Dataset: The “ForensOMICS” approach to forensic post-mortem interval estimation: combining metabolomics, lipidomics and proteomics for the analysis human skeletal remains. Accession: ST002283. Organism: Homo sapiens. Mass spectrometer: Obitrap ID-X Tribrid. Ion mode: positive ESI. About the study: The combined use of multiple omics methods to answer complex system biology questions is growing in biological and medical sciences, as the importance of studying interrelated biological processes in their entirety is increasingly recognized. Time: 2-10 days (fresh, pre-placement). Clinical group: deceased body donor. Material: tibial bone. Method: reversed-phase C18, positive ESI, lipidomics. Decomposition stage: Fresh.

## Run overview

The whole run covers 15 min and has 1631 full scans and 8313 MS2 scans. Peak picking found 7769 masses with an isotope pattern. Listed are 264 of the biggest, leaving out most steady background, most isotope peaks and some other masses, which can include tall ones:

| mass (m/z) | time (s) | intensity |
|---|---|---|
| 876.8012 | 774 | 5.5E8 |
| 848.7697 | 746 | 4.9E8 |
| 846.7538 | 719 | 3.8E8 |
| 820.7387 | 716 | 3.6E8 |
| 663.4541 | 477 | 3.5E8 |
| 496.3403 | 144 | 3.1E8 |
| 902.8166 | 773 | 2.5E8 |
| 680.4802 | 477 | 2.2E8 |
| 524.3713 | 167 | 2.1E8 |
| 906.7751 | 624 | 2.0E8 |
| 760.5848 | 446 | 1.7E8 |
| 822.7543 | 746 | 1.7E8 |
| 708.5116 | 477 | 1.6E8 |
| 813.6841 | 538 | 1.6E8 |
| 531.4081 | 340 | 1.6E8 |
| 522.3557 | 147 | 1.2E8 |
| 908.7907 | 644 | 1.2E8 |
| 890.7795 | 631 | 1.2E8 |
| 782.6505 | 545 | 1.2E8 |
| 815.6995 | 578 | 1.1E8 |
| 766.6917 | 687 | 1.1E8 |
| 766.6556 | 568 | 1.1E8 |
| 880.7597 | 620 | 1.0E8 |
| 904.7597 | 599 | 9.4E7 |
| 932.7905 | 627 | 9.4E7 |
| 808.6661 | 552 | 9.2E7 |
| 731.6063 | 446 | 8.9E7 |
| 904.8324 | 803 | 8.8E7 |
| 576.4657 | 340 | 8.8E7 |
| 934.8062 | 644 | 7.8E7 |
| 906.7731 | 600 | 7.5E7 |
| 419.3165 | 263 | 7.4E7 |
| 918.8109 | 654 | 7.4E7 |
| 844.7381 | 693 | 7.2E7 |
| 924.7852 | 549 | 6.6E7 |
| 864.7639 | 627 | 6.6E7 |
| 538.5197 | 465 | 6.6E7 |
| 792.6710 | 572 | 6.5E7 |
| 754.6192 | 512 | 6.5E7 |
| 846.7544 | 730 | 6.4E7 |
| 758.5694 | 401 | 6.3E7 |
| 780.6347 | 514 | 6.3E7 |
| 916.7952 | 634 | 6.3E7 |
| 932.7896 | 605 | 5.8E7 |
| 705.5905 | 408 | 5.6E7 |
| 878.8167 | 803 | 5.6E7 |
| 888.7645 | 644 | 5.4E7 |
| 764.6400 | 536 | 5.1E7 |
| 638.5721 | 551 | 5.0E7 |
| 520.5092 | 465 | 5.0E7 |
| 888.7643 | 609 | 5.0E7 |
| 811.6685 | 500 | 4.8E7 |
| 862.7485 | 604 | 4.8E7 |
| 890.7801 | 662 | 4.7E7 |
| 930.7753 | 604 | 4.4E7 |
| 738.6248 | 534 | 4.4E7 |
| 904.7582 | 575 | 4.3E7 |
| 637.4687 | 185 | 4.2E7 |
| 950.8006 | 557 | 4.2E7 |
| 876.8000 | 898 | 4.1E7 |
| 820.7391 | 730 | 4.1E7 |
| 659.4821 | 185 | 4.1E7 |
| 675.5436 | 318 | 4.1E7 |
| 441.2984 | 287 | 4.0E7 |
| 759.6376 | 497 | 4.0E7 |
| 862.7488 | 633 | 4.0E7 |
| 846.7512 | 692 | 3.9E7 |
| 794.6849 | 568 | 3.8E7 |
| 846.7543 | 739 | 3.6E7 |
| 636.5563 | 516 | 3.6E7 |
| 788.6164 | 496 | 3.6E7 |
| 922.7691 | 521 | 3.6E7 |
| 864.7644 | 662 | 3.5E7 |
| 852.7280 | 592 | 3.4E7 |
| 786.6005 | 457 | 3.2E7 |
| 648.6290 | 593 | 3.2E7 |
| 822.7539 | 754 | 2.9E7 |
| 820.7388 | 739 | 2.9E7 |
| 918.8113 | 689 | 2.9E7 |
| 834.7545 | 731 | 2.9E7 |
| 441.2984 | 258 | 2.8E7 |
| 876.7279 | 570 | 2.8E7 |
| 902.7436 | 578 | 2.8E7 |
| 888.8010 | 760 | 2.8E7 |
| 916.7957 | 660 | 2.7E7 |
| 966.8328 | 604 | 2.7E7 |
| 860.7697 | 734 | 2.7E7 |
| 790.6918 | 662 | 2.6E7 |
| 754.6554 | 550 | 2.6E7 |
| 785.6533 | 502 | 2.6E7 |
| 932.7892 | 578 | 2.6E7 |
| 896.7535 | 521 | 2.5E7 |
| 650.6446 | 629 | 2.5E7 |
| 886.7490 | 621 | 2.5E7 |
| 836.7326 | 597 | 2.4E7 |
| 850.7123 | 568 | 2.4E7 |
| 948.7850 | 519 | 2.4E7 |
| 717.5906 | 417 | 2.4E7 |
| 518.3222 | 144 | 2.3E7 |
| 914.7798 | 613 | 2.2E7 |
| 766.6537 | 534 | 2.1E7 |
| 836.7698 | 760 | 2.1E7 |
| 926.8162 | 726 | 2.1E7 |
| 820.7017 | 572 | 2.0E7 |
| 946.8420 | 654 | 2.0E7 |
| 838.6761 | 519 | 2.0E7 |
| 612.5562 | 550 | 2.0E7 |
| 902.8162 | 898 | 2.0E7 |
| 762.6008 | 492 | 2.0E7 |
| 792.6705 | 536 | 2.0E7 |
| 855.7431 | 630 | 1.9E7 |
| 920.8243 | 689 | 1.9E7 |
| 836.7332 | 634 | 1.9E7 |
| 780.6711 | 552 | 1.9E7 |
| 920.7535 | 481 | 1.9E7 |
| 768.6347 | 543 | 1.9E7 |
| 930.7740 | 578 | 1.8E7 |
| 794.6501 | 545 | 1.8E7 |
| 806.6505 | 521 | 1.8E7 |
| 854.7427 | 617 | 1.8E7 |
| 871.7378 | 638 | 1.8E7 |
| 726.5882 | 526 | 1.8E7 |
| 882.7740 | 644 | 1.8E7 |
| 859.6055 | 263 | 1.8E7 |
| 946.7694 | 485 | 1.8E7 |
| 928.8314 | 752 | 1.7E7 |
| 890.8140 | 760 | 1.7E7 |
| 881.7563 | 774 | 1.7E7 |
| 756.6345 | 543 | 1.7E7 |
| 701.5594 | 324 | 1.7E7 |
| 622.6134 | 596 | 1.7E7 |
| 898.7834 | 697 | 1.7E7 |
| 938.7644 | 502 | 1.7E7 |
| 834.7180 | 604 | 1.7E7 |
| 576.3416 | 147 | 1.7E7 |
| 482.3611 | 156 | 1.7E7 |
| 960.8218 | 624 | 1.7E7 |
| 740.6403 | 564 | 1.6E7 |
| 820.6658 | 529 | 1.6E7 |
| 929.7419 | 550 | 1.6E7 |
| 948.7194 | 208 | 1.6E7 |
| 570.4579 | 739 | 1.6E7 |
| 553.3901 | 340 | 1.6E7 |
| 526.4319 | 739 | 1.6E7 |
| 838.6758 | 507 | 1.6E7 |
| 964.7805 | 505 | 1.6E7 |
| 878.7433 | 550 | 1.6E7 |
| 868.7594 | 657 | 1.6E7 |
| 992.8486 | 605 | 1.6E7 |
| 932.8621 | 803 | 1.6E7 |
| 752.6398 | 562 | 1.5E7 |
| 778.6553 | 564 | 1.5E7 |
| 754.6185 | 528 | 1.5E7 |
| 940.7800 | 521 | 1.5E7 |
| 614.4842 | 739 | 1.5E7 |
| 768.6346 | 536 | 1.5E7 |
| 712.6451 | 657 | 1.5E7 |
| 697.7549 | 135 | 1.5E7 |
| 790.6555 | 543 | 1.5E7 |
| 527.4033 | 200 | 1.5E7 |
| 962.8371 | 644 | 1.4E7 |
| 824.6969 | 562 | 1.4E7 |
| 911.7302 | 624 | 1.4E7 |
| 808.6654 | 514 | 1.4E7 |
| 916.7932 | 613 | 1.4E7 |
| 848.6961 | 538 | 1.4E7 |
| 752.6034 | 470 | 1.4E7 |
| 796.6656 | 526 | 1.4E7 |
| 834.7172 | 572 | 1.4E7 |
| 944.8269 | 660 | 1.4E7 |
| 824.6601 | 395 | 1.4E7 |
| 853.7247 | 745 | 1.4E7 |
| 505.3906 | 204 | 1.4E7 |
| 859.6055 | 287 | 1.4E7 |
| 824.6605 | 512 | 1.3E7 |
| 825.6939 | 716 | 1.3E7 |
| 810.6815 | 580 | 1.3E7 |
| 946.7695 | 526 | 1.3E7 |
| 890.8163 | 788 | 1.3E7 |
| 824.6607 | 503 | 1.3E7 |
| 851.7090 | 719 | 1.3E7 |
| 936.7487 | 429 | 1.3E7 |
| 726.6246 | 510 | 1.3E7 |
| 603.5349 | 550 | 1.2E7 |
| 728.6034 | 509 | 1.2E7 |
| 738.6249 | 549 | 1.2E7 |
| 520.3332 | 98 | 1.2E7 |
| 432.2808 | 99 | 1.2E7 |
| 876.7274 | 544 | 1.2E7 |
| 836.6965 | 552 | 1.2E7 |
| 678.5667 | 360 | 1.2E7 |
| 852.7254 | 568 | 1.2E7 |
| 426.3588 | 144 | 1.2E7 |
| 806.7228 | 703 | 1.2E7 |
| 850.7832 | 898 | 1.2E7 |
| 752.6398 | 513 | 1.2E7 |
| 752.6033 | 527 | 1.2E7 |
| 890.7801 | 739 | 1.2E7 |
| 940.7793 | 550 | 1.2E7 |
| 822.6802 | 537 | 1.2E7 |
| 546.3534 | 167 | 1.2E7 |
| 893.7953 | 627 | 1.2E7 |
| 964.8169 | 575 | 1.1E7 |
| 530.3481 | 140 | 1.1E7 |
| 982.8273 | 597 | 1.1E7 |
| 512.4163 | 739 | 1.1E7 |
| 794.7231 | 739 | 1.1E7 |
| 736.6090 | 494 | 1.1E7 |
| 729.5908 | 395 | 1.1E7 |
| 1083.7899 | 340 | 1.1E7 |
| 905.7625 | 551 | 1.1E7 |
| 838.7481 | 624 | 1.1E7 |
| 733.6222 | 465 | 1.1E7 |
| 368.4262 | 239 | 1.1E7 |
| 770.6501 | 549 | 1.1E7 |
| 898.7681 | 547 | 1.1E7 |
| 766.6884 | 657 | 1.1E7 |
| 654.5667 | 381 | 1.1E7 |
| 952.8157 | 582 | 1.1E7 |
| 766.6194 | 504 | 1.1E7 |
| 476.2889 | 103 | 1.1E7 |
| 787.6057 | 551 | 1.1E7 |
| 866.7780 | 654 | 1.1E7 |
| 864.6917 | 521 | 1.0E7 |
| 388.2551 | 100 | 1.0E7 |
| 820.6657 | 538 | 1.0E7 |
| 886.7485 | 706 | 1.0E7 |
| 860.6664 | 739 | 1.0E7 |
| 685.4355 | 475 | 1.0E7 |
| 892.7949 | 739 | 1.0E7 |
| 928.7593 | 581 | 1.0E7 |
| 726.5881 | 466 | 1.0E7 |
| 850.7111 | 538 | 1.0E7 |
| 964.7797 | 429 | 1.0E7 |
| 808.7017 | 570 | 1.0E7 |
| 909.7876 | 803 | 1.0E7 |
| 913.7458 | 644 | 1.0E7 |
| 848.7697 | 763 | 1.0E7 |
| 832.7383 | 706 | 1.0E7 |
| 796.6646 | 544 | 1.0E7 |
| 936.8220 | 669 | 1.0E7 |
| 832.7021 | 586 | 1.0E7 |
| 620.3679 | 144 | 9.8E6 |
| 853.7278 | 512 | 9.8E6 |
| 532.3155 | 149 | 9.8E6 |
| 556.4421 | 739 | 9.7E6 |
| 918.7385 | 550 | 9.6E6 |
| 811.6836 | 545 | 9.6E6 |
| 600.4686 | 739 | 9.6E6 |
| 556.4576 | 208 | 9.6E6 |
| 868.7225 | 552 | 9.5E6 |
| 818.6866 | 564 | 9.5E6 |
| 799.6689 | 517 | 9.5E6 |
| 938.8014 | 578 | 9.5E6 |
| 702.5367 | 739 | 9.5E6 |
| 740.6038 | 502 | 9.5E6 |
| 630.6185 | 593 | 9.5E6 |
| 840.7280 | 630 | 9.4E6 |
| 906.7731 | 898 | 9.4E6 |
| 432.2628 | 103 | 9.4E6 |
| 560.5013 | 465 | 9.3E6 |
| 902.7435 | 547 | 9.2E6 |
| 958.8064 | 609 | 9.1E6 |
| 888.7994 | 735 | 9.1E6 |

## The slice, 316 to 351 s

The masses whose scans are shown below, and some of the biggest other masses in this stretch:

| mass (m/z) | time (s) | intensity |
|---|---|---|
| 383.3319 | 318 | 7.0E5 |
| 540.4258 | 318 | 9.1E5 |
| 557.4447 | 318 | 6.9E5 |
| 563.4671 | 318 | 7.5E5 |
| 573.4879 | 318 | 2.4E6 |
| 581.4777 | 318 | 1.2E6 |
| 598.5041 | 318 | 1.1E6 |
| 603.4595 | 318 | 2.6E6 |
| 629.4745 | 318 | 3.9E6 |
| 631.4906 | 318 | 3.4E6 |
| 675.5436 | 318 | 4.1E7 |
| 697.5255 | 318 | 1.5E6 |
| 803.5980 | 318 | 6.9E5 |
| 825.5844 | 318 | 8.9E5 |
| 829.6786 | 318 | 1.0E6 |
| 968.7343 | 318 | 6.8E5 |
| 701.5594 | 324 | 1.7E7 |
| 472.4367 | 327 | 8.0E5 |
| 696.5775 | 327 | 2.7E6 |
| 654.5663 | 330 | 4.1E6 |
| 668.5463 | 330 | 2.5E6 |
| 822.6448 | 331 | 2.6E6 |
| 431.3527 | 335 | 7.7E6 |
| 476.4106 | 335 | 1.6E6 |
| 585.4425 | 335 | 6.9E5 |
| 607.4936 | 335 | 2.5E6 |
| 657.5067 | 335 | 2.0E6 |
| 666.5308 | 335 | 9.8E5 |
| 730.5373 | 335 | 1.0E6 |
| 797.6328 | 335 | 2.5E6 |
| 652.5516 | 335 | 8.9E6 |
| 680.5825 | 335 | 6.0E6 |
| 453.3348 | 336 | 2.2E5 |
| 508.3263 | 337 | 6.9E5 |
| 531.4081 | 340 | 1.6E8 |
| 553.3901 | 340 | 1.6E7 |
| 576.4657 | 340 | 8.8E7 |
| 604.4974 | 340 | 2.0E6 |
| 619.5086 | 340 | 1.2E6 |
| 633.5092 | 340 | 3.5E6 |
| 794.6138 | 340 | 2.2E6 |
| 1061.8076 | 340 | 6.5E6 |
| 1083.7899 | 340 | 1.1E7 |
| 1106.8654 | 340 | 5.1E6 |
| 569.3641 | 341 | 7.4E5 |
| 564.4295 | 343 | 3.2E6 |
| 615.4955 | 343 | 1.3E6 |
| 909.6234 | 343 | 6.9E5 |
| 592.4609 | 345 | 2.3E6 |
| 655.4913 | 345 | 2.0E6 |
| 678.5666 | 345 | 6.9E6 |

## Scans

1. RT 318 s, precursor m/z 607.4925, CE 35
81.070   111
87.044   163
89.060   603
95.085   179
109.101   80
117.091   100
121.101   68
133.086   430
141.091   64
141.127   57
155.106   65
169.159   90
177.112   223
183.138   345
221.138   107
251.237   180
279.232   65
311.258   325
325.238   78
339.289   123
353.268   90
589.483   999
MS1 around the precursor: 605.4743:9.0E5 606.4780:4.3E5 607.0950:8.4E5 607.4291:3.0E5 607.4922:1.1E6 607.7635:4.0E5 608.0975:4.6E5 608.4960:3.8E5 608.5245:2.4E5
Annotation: Best ion formula, uncertain: C37H67O6+. The spectrum may be mixed.
Annotated peaks: 81.070 = C6H9+; 87.044 = C4H7O2+; 95.085 = C7H11+; 109.101 = C8H13+; 117.091 = C6H13O2+; 121.101 = C9H13+; 141.091 = C8H13O2+; 141.127 = C9H17O+; 155.106 = C9H15O2+; 169.159 = C11H21O+; 183.138 = C11H19O2+; 251.237 = C17H31O+; 279.232 = C18H31O2+; 311.258 = C19H35O3+; 325.238 = C19H33O4+; 339.289 = C21H39O3+; 353.268 = C21H37O4+; 589.483 = C37H65O5+ loss of H2O

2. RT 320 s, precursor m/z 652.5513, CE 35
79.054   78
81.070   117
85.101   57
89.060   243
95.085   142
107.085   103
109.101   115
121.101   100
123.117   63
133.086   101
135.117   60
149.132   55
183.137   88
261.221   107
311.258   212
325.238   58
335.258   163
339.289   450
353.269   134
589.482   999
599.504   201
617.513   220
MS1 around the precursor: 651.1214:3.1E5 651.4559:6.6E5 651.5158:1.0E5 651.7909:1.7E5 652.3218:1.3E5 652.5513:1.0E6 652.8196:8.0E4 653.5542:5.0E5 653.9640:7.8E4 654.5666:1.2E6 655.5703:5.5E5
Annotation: Best ion formula, uncertain: C39H74NO6+.
Annotated peaks: 79.054 = C6H7+; 81.070 = C6H9+; 85.101 = C6H13+; 95.085 = C7H11+; 107.085 = C8H11+; 109.101 = C8H13+; 121.101 = C9H13+; 123.117 = C9H15+; 135.117 = C10H15+; 149.132 = C11H17+; 183.137 = C11H19O2+; 261.221 = C18H29O+; 311.258 = C19H35O3+; 325.238 = C19H33O4+; 335.258 = C21H35O3+; 339.289 = C21H39O3+; 353.269 = C21H37O4+; 589.482 = C37H65O5+; 599.504 = C39H67O4+ loss of 2 H2O + NH3; 617.513 = C39H69O5+ loss of H2O + NH3

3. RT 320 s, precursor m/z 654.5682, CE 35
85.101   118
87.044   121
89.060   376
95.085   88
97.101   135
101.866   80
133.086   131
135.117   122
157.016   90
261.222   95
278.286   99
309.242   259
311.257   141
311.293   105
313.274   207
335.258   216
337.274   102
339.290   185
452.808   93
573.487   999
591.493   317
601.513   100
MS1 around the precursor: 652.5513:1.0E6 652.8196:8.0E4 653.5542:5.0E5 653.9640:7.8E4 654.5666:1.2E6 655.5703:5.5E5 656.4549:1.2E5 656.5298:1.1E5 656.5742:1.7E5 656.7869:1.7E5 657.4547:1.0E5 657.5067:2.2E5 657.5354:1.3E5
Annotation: Likely formula C39H72O6 ([M+NH4]+, ion C39H76NO6+). Confidence 0.84. Class: Glycerolipids.
Annotated peaks: 85.101 = C6H13+; 87.044 = C4H7O2+; 95.085 = C7H11+; 97.101 = C7H13+; 135.117 = C10H15+; 261.222 = C18H29O+; 309.242 = C19H33O3+; 311.257 = C19H35O3+; 311.293 = C20H39O2+; 313.274 = C19H37O3+; 335.258 = C21H35O3+; 337.274 = C21H37O3+; 339.290 = C21H39O3+; 573.487 = C37H65O4+

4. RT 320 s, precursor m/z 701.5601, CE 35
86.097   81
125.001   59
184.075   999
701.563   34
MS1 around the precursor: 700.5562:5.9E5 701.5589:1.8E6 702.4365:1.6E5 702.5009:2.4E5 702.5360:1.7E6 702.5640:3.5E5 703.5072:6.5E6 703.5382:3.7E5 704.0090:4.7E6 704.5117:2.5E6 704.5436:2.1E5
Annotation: Lipid SM 34:2;O2 (C39H77N2O6P, [M+H]+); chains and positions are not fixed. Confidence 0.97.
Annotated peaks: 86.097 = C5H12N+; 125.001 = C2H6O4P+; 701.563 = precursor

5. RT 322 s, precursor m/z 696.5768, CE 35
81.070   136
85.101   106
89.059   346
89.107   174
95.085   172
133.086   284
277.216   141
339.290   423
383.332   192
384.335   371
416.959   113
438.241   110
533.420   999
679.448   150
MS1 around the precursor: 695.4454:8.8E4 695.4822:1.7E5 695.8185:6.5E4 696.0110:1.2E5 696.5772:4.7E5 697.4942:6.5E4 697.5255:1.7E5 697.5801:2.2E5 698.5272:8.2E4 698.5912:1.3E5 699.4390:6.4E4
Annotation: Best ion formula, uncertain: C41H78NO7+. A better scan would help confirm this.

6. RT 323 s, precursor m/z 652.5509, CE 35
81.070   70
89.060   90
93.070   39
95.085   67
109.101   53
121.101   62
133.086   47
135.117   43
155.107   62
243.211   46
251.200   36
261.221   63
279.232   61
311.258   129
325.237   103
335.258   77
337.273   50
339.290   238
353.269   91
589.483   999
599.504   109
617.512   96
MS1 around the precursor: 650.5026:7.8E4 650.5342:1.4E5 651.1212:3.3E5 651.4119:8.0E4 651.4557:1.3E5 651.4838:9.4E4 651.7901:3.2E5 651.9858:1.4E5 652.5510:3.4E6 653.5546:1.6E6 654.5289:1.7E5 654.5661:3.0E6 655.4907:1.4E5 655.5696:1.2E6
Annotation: Best ion formula, uncertain: C39H74NO6+.
Annotated peaks: 81.070 = C6H9+; 95.085 = C7H11+; 109.101 = C8H13+; 121.101 = C9H13+; 135.117 = C10H15+; 155.107 = C9H15O2+; 243.211 = C18H27+; 261.221 = C18H29O+; 279.232 = C18H31O2+; 311.258 = C19H35O3+; 325.237 = C19H33O4+; 335.258 = C21H35O3+; 337.273 = C21H37O3+; 339.290 = C21H39O3+; 353.269 = C21H37O4+; 589.483 = C37H65O5+; 599.504 = C39H67O4+ loss of 2 H2O + NH3; 617.512 = C39H69O5+ loss of H2O + NH3

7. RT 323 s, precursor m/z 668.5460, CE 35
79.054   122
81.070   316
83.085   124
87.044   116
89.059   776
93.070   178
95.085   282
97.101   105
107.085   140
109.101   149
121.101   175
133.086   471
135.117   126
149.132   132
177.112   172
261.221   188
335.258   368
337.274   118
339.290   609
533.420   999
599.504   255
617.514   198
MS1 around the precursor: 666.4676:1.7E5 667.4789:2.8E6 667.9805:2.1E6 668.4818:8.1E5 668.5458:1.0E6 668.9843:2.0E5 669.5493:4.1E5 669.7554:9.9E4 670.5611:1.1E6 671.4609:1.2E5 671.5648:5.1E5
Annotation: Best ion formula, uncertain: C39H74NO7+. A better scan would help confirm this. Confidence 0.75. The spectrum may be mixed.
Annotated peaks: 79.054 = C6H7+; 81.070 = C6H9+; 83.085 = C6H11+; 87.044 = C4H7O2+; 93.070 = C7H9+; 95.085 = C7H11+; 97.101 = C7H13+; 107.085 = C8H11+; 109.101 = C8H13+; 121.101 = C9H13+; 135.117 = C10H15+; 149.132 = C11H17+; 261.221 = C18H29O+; 335.258 = C21H35O3+; 337.274 = C21H37O3+; 339.290 = C21H39O3+

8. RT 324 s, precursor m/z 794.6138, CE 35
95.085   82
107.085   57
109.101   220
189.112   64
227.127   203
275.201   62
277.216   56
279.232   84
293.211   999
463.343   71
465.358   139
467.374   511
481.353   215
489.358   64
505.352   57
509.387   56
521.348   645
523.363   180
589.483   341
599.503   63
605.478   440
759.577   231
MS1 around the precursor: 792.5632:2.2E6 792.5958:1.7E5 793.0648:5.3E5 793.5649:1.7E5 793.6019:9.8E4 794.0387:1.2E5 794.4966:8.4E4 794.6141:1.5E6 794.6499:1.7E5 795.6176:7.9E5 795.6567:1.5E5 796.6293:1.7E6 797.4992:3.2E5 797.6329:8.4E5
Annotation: Best ion formula, uncertain: C46H84NO9+.
Annotated peaks: 95.085 = C7H11+; 107.085 = C8H11+; 109.101 = C8H13+; 189.112 = C9H17O4+; 227.127 = C12H19O4+; 275.201 = C18H27O2+; 277.216 = C18H29O2+; 279.232 = C18H31O2+; 293.211 = C18H29O3+; 463.343 = C28H47O5+; 465.358 = C28H49O5+; 467.374 = C28H51O5+; 481.353 = C28H49O6+; 489.358 = C30H49O5+; 505.352 = C30H49O6+; 521.348 = C30H49O7+; 523.363 = C30H51O7+; 589.483 = C37H65O5+; 599.503 = C39H67O4+; 605.478 = C37H65O6+; 759.577 = C46H79O8+ loss of H2O + NH3

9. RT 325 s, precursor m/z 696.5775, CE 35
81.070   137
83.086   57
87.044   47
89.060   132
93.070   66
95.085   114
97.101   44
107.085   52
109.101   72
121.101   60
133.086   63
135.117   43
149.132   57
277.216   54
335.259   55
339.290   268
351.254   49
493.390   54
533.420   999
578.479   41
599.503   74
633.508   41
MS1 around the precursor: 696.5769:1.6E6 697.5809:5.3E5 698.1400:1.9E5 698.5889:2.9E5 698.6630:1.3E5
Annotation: Best ion formula, uncertain: C41H78NO7+. A better scan would help confirm this. Much of the strong signal is not assigned to this ion.

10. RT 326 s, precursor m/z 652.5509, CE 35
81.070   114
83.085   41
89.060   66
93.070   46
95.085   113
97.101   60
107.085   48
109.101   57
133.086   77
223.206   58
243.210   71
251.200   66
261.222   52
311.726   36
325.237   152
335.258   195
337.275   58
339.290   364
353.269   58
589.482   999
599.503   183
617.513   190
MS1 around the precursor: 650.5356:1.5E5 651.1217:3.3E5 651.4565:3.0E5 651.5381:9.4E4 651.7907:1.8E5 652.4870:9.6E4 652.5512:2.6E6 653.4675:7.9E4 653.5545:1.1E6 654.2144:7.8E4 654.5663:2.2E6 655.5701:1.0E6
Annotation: Best ion formula, uncertain: C39H74NO6+.
Annotated peaks: 81.070 = C6H9+; 83.085 = C6H11+; 93.070 = C7H9+; 95.085 = C7H11+; 97.101 = C7H13+; 107.085 = C8H11+; 109.101 = C8H13+; 223.206 = C15H27O+; 243.210 = C18H27+; 251.200 = C16H27O2+; 261.222 = C18H29O+; 325.237 = C19H33O4+; 335.258 = C21H35O3+; 337.275 = C21H37O3+; 339.290 = C21H39O3+; 353.269 = C21H37O4+; 589.482 = C37H65O5+; 599.503 = C39H67O4+ loss of 2 H2O + NH3; 617.513 = C39H69O5+ loss of H2O + NH3

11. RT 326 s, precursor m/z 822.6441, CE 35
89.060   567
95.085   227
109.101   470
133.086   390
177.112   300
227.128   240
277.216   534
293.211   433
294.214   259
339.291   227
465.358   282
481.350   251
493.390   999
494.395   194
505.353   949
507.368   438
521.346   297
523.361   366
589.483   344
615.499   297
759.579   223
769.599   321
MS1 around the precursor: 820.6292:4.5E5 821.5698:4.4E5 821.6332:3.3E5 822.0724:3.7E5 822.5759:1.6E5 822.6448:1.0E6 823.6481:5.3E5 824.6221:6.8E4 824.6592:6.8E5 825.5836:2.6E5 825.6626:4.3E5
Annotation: Small ions: 109.101 C8H13+, 95.085 C7H11+, 89.060 C4H9O2+. No formula scored well. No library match.

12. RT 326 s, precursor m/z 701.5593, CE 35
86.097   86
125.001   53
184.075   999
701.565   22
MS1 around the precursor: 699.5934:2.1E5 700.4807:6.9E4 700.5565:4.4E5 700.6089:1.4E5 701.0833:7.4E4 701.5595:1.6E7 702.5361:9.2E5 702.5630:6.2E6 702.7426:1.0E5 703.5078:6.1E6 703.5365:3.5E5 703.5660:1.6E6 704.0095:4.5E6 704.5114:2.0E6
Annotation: Lipid SM 34:2;O2 (C39H77N2O6P, [M+H]+); chains and positions are not fixed. Confidence 0.97.
Annotated peaks: 86.097 = C5H12N+; 701.565 = precursor

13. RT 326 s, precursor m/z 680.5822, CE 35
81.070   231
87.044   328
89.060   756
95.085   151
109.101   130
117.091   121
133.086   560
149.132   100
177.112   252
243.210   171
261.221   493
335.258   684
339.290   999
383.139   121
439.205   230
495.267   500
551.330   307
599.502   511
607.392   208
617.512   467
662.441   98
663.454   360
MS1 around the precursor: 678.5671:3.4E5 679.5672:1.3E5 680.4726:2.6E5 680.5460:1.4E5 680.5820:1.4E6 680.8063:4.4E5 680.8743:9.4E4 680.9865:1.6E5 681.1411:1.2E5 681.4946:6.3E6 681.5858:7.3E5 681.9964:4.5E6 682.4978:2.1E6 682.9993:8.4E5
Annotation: Likely formula C41H74O6 ([M+NH4]+, ion C41H78NO6+). Confidence 0.78.
Annotated peaks: 81.070 = C6H9+; 87.044 = C4H7O2+; 95.085 = C7H11+; 109.101 = C8H13+; 117.091 = C6H13O2+; 149.132 = C11H17+; 243.210 = C18H27+; 261.221 = C18H29O+; 335.258 = C21H35O3+; 339.290 = C21H39O3+; 599.502 = C39H67O4+; 617.512 = C39H69O5+

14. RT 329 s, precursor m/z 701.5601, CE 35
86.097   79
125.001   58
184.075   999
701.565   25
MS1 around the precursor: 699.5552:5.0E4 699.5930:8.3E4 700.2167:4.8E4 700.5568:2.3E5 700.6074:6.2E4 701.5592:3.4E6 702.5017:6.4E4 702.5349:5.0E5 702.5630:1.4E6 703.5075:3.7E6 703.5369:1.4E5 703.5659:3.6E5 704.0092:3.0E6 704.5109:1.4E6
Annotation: Lipid SM 34:2;O2 (C39H77N2O6P, [M+H]+); chains and positions are not fixed. Confidence 0.97.
Annotated peaks: 86.097 = C5H12N+; 184.075 = C12H10NO+; 701.565 = precursor

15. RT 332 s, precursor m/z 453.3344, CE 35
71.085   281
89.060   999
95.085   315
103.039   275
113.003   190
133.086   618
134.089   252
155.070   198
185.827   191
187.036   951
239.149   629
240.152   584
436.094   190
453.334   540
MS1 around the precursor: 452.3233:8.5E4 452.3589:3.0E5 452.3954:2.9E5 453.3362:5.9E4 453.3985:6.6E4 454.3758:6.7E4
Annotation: Composition C28H46NaO3+; not identified further. Another ion of the same compound would help confirm this. Confidence 0.95.
Annotated peaks: 71.085 = C5H11+; 95.085 = C7H11+; 103.039 = C4H7O3+; 155.070 = C8H11O3+; 187.036 = C9H8NaO3+; 453.334 = precursor

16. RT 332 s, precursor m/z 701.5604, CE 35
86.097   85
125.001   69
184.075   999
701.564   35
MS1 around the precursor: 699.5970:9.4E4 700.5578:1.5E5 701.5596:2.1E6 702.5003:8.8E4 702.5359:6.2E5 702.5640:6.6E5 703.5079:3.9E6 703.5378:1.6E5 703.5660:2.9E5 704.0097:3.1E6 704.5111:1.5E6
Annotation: Lipid SM 34:2;O2 (C39H77N2O6P, [M+H]+); chains and positions are not fixed. Confidence 0.97.
Annotated peaks: 86.097 = C5H12N+; 184.075 = C12H10NO+; 701.564 = precursor

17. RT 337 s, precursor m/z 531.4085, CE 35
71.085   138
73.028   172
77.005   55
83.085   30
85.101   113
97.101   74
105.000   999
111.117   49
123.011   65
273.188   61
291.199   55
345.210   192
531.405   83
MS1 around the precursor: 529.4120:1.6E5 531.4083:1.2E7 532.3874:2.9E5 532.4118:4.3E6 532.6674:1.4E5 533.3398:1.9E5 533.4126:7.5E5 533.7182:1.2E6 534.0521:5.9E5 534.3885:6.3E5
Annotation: Composition C30H59O5S+; not identified further. Confidence 1.00. Class: Carboxylic acids and derivatives.
Annotated peaks: 71.085 = C5H11+; 73.028 = C3H5O2+; 77.005 = C2H5OS+; 85.101 = C6H13+; 97.101 = C7H13+; 105.000 = C3H5O2S+; 111.117 = C8H15+; 123.011 = C3H7O3S+; 273.188 = C15H29O2S+; 291.199 = C15H31O3S+; 345.210 = C18H33O4S+; 531.405 = precursor

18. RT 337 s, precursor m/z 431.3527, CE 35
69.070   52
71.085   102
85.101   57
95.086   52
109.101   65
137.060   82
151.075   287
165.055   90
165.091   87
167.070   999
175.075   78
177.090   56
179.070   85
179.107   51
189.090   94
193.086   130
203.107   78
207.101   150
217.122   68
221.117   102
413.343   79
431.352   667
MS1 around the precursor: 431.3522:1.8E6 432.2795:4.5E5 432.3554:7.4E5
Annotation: Composition C28H47O3+; not identified further. Confidence 0.99.
Annotated peaks: 69.070 = C5H9+; 71.085 = C5H11+; 85.101 = C6H13+; 95.086 = C7H11+; 109.101 = C8H13+; 137.060 = C8H9O2+; 151.075 = C9H11O2+; 165.055 = C9H9O3+; 165.091 = C10H13O2+; 167.070 = C9H11O3+; 175.075 = C11H11O2+; 177.090 = C11H13O2+; 179.070 = C10H11O3+; 179.107 = C11H15O2+; 189.090 = C12H13O2+; 193.086 = C11H13O3+; 203.107 = C13H15O2+; 207.101 = C12H15O3+; 217.122 = C14H17O2+; 221.117 = C13H17O3+; 413.343 = C28H45O2+ loss of H2O; 431.352 = precursor

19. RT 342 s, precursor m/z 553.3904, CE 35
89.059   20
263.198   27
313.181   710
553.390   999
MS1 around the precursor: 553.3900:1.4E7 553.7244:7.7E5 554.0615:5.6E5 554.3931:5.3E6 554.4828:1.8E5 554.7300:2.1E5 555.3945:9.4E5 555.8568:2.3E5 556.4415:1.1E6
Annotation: Comes out with scan 17, and the two masses fit one molecule, C30H58O5S, as [M+H]+ there and [M+Na]+ here. So this ion is probably C30H58NaO5S+.
Annotated peaks: 313.181 = C15H30NaO3S+; 553.390 = precursor

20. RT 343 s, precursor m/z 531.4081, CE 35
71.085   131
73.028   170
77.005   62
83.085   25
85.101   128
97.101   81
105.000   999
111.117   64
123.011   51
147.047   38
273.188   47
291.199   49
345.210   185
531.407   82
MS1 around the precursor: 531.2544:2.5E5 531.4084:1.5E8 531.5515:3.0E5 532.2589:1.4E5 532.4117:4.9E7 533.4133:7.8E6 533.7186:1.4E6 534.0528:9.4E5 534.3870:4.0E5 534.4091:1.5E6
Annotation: Comes out with scan 19, and the two masses fit one molecule, C30H58O5S, as [M+Na]+ there and [M+H]+ here. C30H58O5S, [M+H]+: C(CCCCCOC(=O)CCSCCC(=O)OCCCCCCCCCCCC)C(O)CCCCC or an isomer (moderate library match). Branching and double-bond position are not determined by this spectrum.
Annotated peaks: 71.085 = C5H11+; 73.028 = C3H5O2+; 77.005 = C2H5OS+; 83.085 = C6H11+; 85.101 = C6H13+; 97.101 = C7H13+; 105.000 = C3H5O2S+; 111.117 = C8H15+; 123.011 = C3H7O3S+; 273.188 = C15H29O2S+; 291.199 = C15H31O3S+; 345.210 = C18H33O4S+; 531.407 = precursor

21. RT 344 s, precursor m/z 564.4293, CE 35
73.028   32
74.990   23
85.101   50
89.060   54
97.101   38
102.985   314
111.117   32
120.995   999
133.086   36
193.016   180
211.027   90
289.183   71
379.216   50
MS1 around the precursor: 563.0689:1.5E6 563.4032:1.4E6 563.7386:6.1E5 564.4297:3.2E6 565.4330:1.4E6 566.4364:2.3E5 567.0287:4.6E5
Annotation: Composition C30H62NO6S+; not identified further. Confidence 0.92.
Annotated peaks: 85.101 = C6H13+; 102.985 = C3H3O2S+; 120.995 = C3H5O3S+; 193.016 = C6H9O5S+; 211.027 = C6H11O6S+; 289.183 = C15H29O3S+; 379.216 = C18H35O6S+

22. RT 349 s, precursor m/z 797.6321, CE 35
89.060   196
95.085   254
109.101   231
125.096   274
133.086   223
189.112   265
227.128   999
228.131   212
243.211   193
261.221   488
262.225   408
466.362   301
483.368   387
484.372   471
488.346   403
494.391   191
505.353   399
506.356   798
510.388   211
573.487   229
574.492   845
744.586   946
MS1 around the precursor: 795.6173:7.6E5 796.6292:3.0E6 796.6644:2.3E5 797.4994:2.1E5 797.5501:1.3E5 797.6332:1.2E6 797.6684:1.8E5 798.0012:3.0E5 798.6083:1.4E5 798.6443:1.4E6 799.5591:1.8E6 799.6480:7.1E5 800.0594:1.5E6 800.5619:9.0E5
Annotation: Best ion formula, uncertain: C46H86NO9+.

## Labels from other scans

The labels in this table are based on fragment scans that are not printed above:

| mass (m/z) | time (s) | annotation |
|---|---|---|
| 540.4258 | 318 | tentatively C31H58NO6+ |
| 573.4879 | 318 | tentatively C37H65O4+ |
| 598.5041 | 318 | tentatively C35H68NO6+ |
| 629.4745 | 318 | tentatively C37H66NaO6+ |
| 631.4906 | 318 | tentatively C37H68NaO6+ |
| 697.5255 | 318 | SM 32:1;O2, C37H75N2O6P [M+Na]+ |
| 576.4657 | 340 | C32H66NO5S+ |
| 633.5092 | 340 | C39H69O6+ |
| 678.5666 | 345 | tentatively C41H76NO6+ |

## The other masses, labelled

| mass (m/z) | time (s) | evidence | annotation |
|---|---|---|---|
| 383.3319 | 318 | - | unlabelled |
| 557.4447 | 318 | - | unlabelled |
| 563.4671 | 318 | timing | probably [M+H-H2O]+ of the molecule that gives 598.5041 (tentatively C35H64O6) |
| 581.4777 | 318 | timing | probably [M+H]+ of the molecule that gives 598.5041 (tentatively C35H64O6) |
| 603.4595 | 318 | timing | probably [M+Na]+ of the molecule that gives 598.5041 (tentatively C35H64O6) |
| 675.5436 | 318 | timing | probably [M+H]+ of the molecule that gives 697.5255 (SM 32:1;O2) |
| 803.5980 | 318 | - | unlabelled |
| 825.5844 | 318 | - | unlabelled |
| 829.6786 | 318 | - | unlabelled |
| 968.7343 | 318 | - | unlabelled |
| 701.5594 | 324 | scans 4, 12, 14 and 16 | SM 34:2;O2, C39H77N2O6P [M+H]+ |
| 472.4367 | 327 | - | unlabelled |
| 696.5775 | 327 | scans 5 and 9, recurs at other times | tentatively C41H78NO7+ (perhaps background, or a peak's tail) |
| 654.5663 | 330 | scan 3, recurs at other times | probably C39H72O6 [M+NH4]+ (perhaps background, or a peak's tail) |
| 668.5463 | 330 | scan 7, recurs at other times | tentatively C39H74NO7+ (the spectrum may be mixed) (perhaps background, or a peak's tail) |
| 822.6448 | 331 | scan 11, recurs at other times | unlabelled (perhaps background, or a peak's tail) |
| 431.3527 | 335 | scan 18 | C28H47O3+ |
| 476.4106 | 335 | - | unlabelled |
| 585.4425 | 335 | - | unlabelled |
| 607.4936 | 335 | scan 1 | tentatively C37H67O6+ (the spectrum may be mixed) |
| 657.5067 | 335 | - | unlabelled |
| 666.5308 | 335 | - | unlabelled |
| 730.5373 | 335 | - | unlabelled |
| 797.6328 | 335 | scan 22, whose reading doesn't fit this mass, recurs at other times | unlabelled (perhaps background, or a peak's tail) |
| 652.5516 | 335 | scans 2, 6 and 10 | tentatively C39H74NO6+ |
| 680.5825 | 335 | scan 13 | probably C41H74O6 [M+NH4]+ |
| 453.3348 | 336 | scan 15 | probably C28H46NaO3+ |
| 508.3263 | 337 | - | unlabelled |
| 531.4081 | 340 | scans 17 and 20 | tentatively CCCCCCCCCCCCOC(=O)CCSCCC(=O)OCCCCCCC(O)CCCCC or an isomer, C30H58O5S [M+H]+, usually a lab contaminant |
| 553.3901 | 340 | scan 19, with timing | probably [M+Na]+ of the molecule that gives 531.4081 (tentatively CCCCCCCCCCCCOC(=O)CCSCCC(=O)OCCCCCCC(O)CCCCC or an isomer), usually a lab contaminant |
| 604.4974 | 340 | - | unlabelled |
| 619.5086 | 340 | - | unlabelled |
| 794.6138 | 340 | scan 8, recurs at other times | tentatively C46H84NO9+ (perhaps background, or a peak's tail) |
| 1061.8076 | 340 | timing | probably [2M+H]+ of the molecule that gives 531.4081 (tentatively CCCCCCCCCCCCOC(=O)CCSCCC(=O)OCCCCCCC(O)CCCCC or an isomer), usually a lab contaminant |
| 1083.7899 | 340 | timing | probably [2M+Na]+ of the molecule that gives 531.4081 (tentatively CCCCCCCCCCCCOC(=O)CCSCCC(=O)OCCCCCCC(O)CCCCC or an isomer), usually a lab contaminant |
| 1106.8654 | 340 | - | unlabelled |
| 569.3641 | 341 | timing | probably [M+K]+ of the molecule that gives 531.4081 (tentatively CCCCCCCCCCCCOC(=O)CCSCCC(=O)OCCCCCCC(O)CCCCC or an isomer), usually a lab contaminant |
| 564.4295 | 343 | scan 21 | C30H62NO6S+ |
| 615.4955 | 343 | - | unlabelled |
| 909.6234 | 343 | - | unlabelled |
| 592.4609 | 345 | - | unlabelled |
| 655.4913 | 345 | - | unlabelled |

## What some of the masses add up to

- At 318 s, 2 masses probably come from one molecule, SM 32:1;O2 (C37H75N2O6P): 697.5255 [M+Na]+ and 675.5436 [M+H]+.
- At 318 s, 4 masses probably come from one molecule, C35H64O6: 598.5041 [M+NH4]+, 581.4777 [M+H]+, 603.4595 [M+Na]+ and 563.4671 [M+H-H2O]+.
- At 340 s, 5 masses probably come from one molecule, tentatively CCCCCCCCCCCCOC(=O)CCSCCC(=O)OCCCCCCC(O)CCCCC or an isomer (C30H58O5S), usually a lab contaminant: 531.4081 [M+H]+, 553.3901 [M+Na]+, 569.3641 [M+K]+, 1061.8076 [2M+H]+ and 1083.7899 [2M+Na]+.